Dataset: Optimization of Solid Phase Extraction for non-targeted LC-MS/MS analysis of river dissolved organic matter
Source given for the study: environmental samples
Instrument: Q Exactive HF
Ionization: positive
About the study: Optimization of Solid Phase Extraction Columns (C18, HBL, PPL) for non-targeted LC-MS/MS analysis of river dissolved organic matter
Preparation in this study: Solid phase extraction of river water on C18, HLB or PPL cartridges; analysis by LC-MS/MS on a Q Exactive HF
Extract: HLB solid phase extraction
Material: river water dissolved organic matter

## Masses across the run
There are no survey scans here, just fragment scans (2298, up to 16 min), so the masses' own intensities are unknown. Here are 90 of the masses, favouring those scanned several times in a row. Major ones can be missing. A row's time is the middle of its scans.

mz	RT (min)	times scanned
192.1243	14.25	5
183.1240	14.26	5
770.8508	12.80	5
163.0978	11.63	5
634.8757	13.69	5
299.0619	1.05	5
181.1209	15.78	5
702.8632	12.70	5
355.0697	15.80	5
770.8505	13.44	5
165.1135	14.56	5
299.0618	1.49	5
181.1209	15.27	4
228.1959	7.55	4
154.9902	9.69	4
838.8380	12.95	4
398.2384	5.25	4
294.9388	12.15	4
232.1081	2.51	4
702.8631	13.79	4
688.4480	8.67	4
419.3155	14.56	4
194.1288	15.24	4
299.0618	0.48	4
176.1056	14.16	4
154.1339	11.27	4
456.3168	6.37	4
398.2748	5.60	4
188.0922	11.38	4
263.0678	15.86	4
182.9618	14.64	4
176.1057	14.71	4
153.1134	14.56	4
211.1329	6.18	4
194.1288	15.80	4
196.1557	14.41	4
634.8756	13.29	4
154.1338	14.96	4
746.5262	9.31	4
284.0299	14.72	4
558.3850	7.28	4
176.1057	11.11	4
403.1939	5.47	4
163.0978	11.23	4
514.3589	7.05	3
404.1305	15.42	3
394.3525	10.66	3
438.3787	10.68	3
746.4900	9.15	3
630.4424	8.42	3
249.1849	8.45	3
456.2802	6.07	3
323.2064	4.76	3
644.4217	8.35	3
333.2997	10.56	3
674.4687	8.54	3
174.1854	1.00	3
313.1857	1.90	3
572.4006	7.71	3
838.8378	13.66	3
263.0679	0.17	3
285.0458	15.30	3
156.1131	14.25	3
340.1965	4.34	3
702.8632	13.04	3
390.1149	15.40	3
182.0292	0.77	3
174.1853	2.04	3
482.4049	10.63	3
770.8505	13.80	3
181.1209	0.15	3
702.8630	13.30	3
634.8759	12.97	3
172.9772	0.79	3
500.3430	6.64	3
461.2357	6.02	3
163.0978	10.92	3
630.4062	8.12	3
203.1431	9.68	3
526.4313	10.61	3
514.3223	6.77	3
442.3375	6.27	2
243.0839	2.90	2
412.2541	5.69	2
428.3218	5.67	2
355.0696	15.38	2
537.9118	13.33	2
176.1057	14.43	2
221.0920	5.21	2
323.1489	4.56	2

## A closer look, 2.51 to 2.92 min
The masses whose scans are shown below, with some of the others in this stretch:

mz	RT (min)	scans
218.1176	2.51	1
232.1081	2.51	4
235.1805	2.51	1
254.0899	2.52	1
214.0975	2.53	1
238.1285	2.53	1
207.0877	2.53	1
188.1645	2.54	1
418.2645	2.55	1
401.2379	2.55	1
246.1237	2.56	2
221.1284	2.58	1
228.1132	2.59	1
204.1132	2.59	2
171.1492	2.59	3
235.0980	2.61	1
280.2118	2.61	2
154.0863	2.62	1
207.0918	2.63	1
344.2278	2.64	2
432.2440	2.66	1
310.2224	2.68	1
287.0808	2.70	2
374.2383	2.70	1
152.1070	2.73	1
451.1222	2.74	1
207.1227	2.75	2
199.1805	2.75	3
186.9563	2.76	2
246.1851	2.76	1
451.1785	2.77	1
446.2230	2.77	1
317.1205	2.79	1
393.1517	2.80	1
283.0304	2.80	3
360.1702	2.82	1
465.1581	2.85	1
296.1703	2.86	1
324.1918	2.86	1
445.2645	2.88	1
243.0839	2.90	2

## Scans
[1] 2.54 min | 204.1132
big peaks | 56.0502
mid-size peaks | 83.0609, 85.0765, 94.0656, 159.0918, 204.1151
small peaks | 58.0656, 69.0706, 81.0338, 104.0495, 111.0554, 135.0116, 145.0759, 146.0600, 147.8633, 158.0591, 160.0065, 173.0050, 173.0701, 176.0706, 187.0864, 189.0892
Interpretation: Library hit: 4-Aminoantipyrine; C11H13N3O; [M+H]+; Cc1c(N)c(=O)n(-c2ccccc2)n1C. Belongs to Azoles.
Peak formulas, by exact mass:
  204.1151: C11H14N3O+ precursor
  187.0864: C11H11N2O+
  159.0918: C10H11N2+
  146.0600: C9H8NO+
  145.0759: C9H9N2+
  111.0554: C5H7N2O+
  104.0495: C7H6N+
  94.0656: C6H8N+
  85.0765: C4H9N2+
  83.0609: C4H7N2+
  58.0656: C3H8N+
  56.0502: C3H6N+

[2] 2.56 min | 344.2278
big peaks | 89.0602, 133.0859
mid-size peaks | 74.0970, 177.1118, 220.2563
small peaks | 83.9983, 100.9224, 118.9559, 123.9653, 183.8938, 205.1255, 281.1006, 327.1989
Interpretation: C14H30O8, seen as [M+NH4]+; assigned to heptaethylene glycol, OCCOCCOCCOCCOCCOCCOCCO. (p = 0.92). Class: Organooxygen compounds.
Peak formulas, by exact mass:
  177.1118: C8H17O4+ (*CCOCCOCCOCCO)
  133.0859: C6H13O3+ (*CCOCCOCCO)
  89.0602: C4H9O2+ (*CCOCCO)
Candidates for C14H30O8 [M+NH4]+, with the chance of each:
  heptaethylene glycol, OCCOCCOCCOCCOCCOCCOCCO, p=92%
  other, p=8%

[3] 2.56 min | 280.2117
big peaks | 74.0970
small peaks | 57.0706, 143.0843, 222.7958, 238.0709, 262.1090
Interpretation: Ion formula probably C13H30NO5+. (p = 0.83).
Peak formulas, by exact mass:
  74.0970: C4H12N+
  57.0706: C4H9+

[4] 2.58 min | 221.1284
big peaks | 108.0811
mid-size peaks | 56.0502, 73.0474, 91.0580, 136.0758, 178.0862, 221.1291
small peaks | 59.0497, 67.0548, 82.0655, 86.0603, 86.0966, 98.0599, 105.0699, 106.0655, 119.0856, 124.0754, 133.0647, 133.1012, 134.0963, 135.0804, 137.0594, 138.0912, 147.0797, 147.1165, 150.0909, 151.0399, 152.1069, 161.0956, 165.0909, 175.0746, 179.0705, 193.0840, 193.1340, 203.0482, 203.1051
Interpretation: Ion C12H17N2O2+, likely [M+H]+ of C12H16N2O2; structure open. (p = 0.75).
Peak formulas, by exact mass:
  221.1291: C12H17N2O2+ precursor
  193.1340: C11H17N2O+
  178.0862: C10H12NO2+
  136.0758: C8H10NO+
  124.0754: C7H10NO+
  108.0811: C7H10N+
  86.0966: C5H12N+
  86.0603: C4H8NO+
  56.0502: C3H6N+

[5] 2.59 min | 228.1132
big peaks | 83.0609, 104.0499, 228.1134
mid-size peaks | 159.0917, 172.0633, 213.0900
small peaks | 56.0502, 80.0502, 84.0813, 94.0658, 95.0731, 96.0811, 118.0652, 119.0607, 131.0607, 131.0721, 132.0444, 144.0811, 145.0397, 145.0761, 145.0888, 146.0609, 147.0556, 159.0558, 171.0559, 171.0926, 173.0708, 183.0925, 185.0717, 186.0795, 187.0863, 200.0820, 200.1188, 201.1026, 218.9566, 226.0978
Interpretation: The ion is C13H14N3O+. (p = 1.00).
Peak formulas, by exact mass:
  228.1134: C13H14N3O+ precursor
  213.0900: C12H11N3O+•
  200.1188: C12H14N3+
  200.0820: C11H10N3O+
  187.0863: C11H11N2O+
  186.0795: C11H10N2O+•
  185.0717: C11H9N2O+
  173.0708: C10H9N2O+
  172.0633: C10H8N2O+•
  171.0926: C11H11N2+
  171.0559: C10H7N2O+
  159.0917: C10H11N2+
  159.0558: C9H7N2O+
  145.0761: C9H9N2+
  144.0811: C10H10N+
  131.0607: C8H7N2+
  119.0607: C7H7N2+
  104.0499: C7H6N+
  96.0811: C6H10N+
  94.0658: C6H8N+
  84.0813: C5H10N+
  83.0609: C4H7N2+
  56.0502: C3H6N+

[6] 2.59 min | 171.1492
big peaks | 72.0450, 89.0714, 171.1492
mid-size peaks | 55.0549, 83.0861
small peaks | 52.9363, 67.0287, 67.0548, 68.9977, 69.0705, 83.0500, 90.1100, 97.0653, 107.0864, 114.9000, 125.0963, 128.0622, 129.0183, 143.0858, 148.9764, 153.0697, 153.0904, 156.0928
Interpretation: Ion C9H19N2O+, likely [M+H]+ of C9H18N2O; structure open. (p = 0.89).
Peak formulas, by exact mass:
  171.1492: C9H19N2O+ precursor
  89.0714: C3H9N2O+
  83.0861: C6H11+
  72.0450: C3H6NO+
  55.0549: C4H7+
Candidates for C9H18N2O [M+H]+, with the chance of each:
  3-Cyclohexyl-1,1-dimethylurea, CN(C)C(=O)NC1CCCCC1, p=23%
  other, p=77%

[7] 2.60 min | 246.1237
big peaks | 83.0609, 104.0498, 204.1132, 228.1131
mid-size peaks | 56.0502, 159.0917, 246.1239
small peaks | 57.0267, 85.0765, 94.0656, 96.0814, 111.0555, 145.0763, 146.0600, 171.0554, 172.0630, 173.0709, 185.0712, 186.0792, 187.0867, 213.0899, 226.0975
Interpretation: [M+H]+ of 4-Acetamidoantipyrine (C13H15N3O2); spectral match. CC(=O)Nc1c(C)n(C)n(-c2ccccc2)c1=O. Belongs to Organoheterocyclic compounds > Azoles.
Peak formulas, by exact mass:
  246.1239: C13H16N3O2+ precursor
  228.1131: C13H14N3O+
  204.1132: C11H14N3O+
  187.0867: C11H11N2O+ (*c1c(C)n(C)n(-c2ccccc2)c1=O)
  185.0712: C11H9N2O+
  173.0709: C10H9N2O+
  171.0554: C10H7N2O+
  159.0917: C10H11N2+
  146.0600: C9H8NO+
  145.0763: C9H9N2+
  111.0555: C5H7N2O+
  104.0498: C7H6N+
  96.0814: C6H10N+
  94.0656: C6H8N+
  85.0765: C4H9N2+
  83.0609: C4H7N2+
  56.0502: C3H6N+

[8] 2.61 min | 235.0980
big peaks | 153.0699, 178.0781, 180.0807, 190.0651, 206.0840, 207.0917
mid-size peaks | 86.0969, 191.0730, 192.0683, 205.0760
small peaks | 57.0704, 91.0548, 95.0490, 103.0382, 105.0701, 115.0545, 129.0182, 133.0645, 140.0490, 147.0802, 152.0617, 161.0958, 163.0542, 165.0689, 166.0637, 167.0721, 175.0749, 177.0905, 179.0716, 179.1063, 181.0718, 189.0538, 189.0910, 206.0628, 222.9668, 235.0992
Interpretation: Ion C14H11N4+, likely [M+H]+ of C14H10N4; structure open.

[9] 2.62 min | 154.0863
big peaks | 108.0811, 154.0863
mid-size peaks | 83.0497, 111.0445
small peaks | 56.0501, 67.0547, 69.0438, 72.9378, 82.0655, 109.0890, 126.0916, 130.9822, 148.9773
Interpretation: The ion is C8H12NO2+. (p = 1.00).
Peak formulas, by exact mass:
  154.0863: C8H12NO2+ precursor
  126.0916: C7H12NO+
  111.0445: C6H7O2+
  108.0811: C7H10N+
  83.0497: C5H7O+
  82.0655: C5H8N+
  67.0547: C5H7+
  56.0501: C3H6N+

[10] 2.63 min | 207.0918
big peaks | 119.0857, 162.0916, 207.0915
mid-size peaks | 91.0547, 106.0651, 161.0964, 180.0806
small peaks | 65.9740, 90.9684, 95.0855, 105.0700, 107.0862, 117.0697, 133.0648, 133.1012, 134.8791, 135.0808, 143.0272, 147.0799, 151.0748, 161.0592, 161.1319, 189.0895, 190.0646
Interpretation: Ion C14H11N2+, likely [M+H]+ of C14H10N2; structure open.

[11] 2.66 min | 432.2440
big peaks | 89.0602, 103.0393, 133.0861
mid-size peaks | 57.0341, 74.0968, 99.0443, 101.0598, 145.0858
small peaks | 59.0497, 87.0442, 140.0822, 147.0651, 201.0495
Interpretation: The ion is C17H38NO11+. (p = 0.96).
Peak formulas, by exact mass:
  147.0651: C6H11O4+
  145.0858: C7H13O3+
  133.0861: C6H13O3+
  103.0393: C4H7O3+
  101.0598: C5H9O2+
  99.0443: C5H7O2+
  89.0602: C4H9O2+
  87.0442: C4H7O2+
  59.0497: C3H7O+
  57.0341: C3H5O+

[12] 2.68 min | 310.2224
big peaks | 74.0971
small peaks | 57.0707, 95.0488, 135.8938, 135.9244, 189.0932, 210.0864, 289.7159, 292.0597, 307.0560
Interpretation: Ion formula probably C14H32NO6+. (p = 0.65).
Peak formulas, by exact mass:
  95.0488: C6H7O+
  57.0707: C4H9+

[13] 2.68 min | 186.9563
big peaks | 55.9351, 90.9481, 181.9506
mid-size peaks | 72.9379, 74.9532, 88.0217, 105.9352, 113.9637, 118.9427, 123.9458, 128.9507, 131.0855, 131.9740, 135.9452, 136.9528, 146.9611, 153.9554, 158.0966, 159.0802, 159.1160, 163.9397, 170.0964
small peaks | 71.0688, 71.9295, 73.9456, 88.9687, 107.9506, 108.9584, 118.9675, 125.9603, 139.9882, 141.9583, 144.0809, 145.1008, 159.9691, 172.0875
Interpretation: Reads as inorganic or metal-containing ion. (p = 0.80)

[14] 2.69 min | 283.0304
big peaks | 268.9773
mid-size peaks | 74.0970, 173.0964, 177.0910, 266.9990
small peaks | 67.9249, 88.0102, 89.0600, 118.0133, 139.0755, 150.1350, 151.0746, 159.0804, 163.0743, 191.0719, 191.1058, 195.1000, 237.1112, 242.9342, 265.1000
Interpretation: Reads as inorganic or metal-containing ion. A better scan would help confirm this. (p = 0.78)

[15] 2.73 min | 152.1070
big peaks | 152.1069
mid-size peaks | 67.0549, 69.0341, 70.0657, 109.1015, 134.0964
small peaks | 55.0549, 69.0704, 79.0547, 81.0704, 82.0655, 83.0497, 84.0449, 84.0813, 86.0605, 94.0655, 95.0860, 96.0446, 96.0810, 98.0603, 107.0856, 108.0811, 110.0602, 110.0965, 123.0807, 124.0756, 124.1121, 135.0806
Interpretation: The ion is C9H14NO+. (p = 0.99).
Peak formulas, by exact mass:
  152.1069: C9H14NO+ precursor
  135.0806: C9H11O+
  134.0964: C9H12N+
  124.1121: C8H14N+
  123.0807: C8H11O+
  110.0965: C7H12N+
  109.1015: C8H13+
  107.0856: C8H11+
  98.0603: C5H8NO+
  96.0810: C6H10N+
  96.0446: C5H6NO+
  86.0605: C4H8NO+
  84.0813: C5H10N+
  84.0449: C4H6NO+
  83.0497: C5H7O+
  81.0704: C6H9+
  70.0657: C4H8N+
  69.0704: C5H9+
  69.0341: C4H5O+
  67.0549: C5H7+
  55.0549: C4H7+

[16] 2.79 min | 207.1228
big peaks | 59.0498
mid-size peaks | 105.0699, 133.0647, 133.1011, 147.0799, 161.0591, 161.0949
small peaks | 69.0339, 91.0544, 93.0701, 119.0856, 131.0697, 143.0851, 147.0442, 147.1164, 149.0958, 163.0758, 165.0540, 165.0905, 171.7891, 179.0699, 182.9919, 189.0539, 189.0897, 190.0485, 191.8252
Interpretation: Ion C9H19O5+, likely [M+H]+ of C9H18O5; structure open. (p = 0.82).
Peak formulas, by exact mass:
  131.0697: C6H11O3+
  105.0699: C8H9+
  93.0701: C7H9+
  91.0544: C7H7+
  69.0339: C4H5O+
  59.0498: C3H7O+

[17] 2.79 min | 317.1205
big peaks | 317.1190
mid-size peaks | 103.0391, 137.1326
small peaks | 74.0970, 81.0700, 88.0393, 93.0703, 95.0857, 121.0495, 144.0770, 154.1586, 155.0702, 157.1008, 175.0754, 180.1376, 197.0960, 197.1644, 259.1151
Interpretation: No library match. Tentative formulas, best first: C10H17N6O6+, score 0.24. Low-mass fragments fit 155.0702 C8H11O3+, 144.0770 C5H10N3O2+, 137.1326 C10H17+, 121.0495 C4H9O4+, 103.0391 C4H7O3+, 95.0857 C7H11+, 93.0703 C7H9+, 88.0393 C3H6NO2+, 81.0700 C6H9+, 74.0970 C4H12N+.

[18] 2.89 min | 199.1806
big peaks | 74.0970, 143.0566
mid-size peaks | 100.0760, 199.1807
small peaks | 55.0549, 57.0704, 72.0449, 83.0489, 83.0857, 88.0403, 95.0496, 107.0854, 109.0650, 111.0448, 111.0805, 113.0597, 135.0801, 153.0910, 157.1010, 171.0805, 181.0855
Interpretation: Ion C11H23N2O+, likely [M+H]+ of C11H22N2O; structure open. (p = 0.90). Class: Organic carbonic acids and derivatives.
Peak formulas, by exact mass:
  199.1807: C11H23N2O+ precursor
  109.0650: C7H9O+
  100.0760: C5H10NO+
  83.0857: C6H11+
  74.0970: C4H12N+
  72.0449: C3H6NO+
  57.0704: C4H9+
Candidates for C11H22N2O [M+H]+, with the chance of each:
  3-cyclohexyl-1,1-diethylurea, CCN(CC)C(=O)NC1CCCCC1, p=20%
  other, p=80%

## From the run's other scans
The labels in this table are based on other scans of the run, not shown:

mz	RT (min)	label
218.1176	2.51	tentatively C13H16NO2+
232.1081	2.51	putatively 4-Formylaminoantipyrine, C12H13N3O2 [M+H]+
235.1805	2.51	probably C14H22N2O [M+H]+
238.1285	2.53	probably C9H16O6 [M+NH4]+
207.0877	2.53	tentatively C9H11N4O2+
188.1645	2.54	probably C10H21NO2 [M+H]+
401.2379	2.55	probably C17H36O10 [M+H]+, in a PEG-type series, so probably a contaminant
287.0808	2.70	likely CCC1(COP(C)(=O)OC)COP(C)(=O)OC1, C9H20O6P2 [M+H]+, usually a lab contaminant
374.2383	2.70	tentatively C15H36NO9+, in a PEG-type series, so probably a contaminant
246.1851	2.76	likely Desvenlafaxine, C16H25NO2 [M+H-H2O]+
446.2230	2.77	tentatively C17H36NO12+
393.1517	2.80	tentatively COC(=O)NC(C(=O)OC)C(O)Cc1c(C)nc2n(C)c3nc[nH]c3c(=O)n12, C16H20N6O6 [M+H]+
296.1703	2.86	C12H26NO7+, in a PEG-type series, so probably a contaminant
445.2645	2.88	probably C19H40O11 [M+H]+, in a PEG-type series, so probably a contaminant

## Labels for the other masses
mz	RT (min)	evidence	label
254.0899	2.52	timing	probably [M+Na]+ of the molecule that gives 232.1081 (putatively 4-Formylaminoantipyrine)
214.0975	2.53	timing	probably [M+H-H2O]+ of the molecule that gives 232.1081 (putatively 4-Formylaminoantipyrine)
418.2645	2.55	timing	probably [M+NH4]+ of the molecule that gives 401.2379 (C17H36O10), in a PEG-type series, so probably a contaminant
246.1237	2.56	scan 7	putatively 4-Acetamidoantipyrine, C13H15N3O2 [M+H]+
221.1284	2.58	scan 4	probably C12H16N2O2 [M+H]+
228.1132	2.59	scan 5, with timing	probably [M+H-H2O]+ of the molecule that gives 246.1237 (putatively 4-Acetamidoantipyrine)
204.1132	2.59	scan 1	putatively 4-Aminoantipyrine, C11H13N3O [M+H]+
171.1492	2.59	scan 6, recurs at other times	probably C9H18N2O [M+H]+ (perhaps background, or a peak's tail)
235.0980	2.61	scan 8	probably C14H10N4 [M+H]+
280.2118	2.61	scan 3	tentatively C13H30NO5+
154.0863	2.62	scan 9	C8H12NO2+
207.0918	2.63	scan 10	probably C14H10N2 [M+H]+
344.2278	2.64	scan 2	heptaethylene glycol, C14H30O8 [M+NH4]+, usually a lab contaminant
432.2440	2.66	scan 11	C17H38NO11+
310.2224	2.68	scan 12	tentatively C14H32NO6+
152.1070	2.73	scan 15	C9H14NO+
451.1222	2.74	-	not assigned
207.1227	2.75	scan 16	probably C9H18O5 [M+H]+
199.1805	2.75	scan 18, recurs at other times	probably C11H22N2O [M+H]+ (perhaps background, or a peak's tail)
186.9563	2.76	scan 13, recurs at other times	probably an inorganic or metal-containing ion (perhaps background, or a peak's tail)
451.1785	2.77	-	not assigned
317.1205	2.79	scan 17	not assigned
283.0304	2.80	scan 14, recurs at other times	probably an inorganic or metal-containing ion (perhaps background, or a peak's tail)
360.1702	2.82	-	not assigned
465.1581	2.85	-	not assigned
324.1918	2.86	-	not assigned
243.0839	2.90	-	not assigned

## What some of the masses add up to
- At 2.51 min, 3 masses probably come from one molecule, putatively 4-Formylaminoantipyrine (C12H13N3O2): 232.1081 [M+H]+, 254.0899 [M+Na]+ and 214.0975 [M+H-H2O]+.
- At 2.55 min, 2 masses probably come from one molecule, C17H36O10, in a PEG-type series, so probably a contaminant: 401.2379 [M+H]+ and 418.2645 [M+NH4]+.
- At 2.56 min, 2 masses probably come from one molecule, putatively 4-Acetamidoantipyrine (C13H15N3O2): 246.1237 [M+H]+ and 228.1132 [M+H-H2O]+.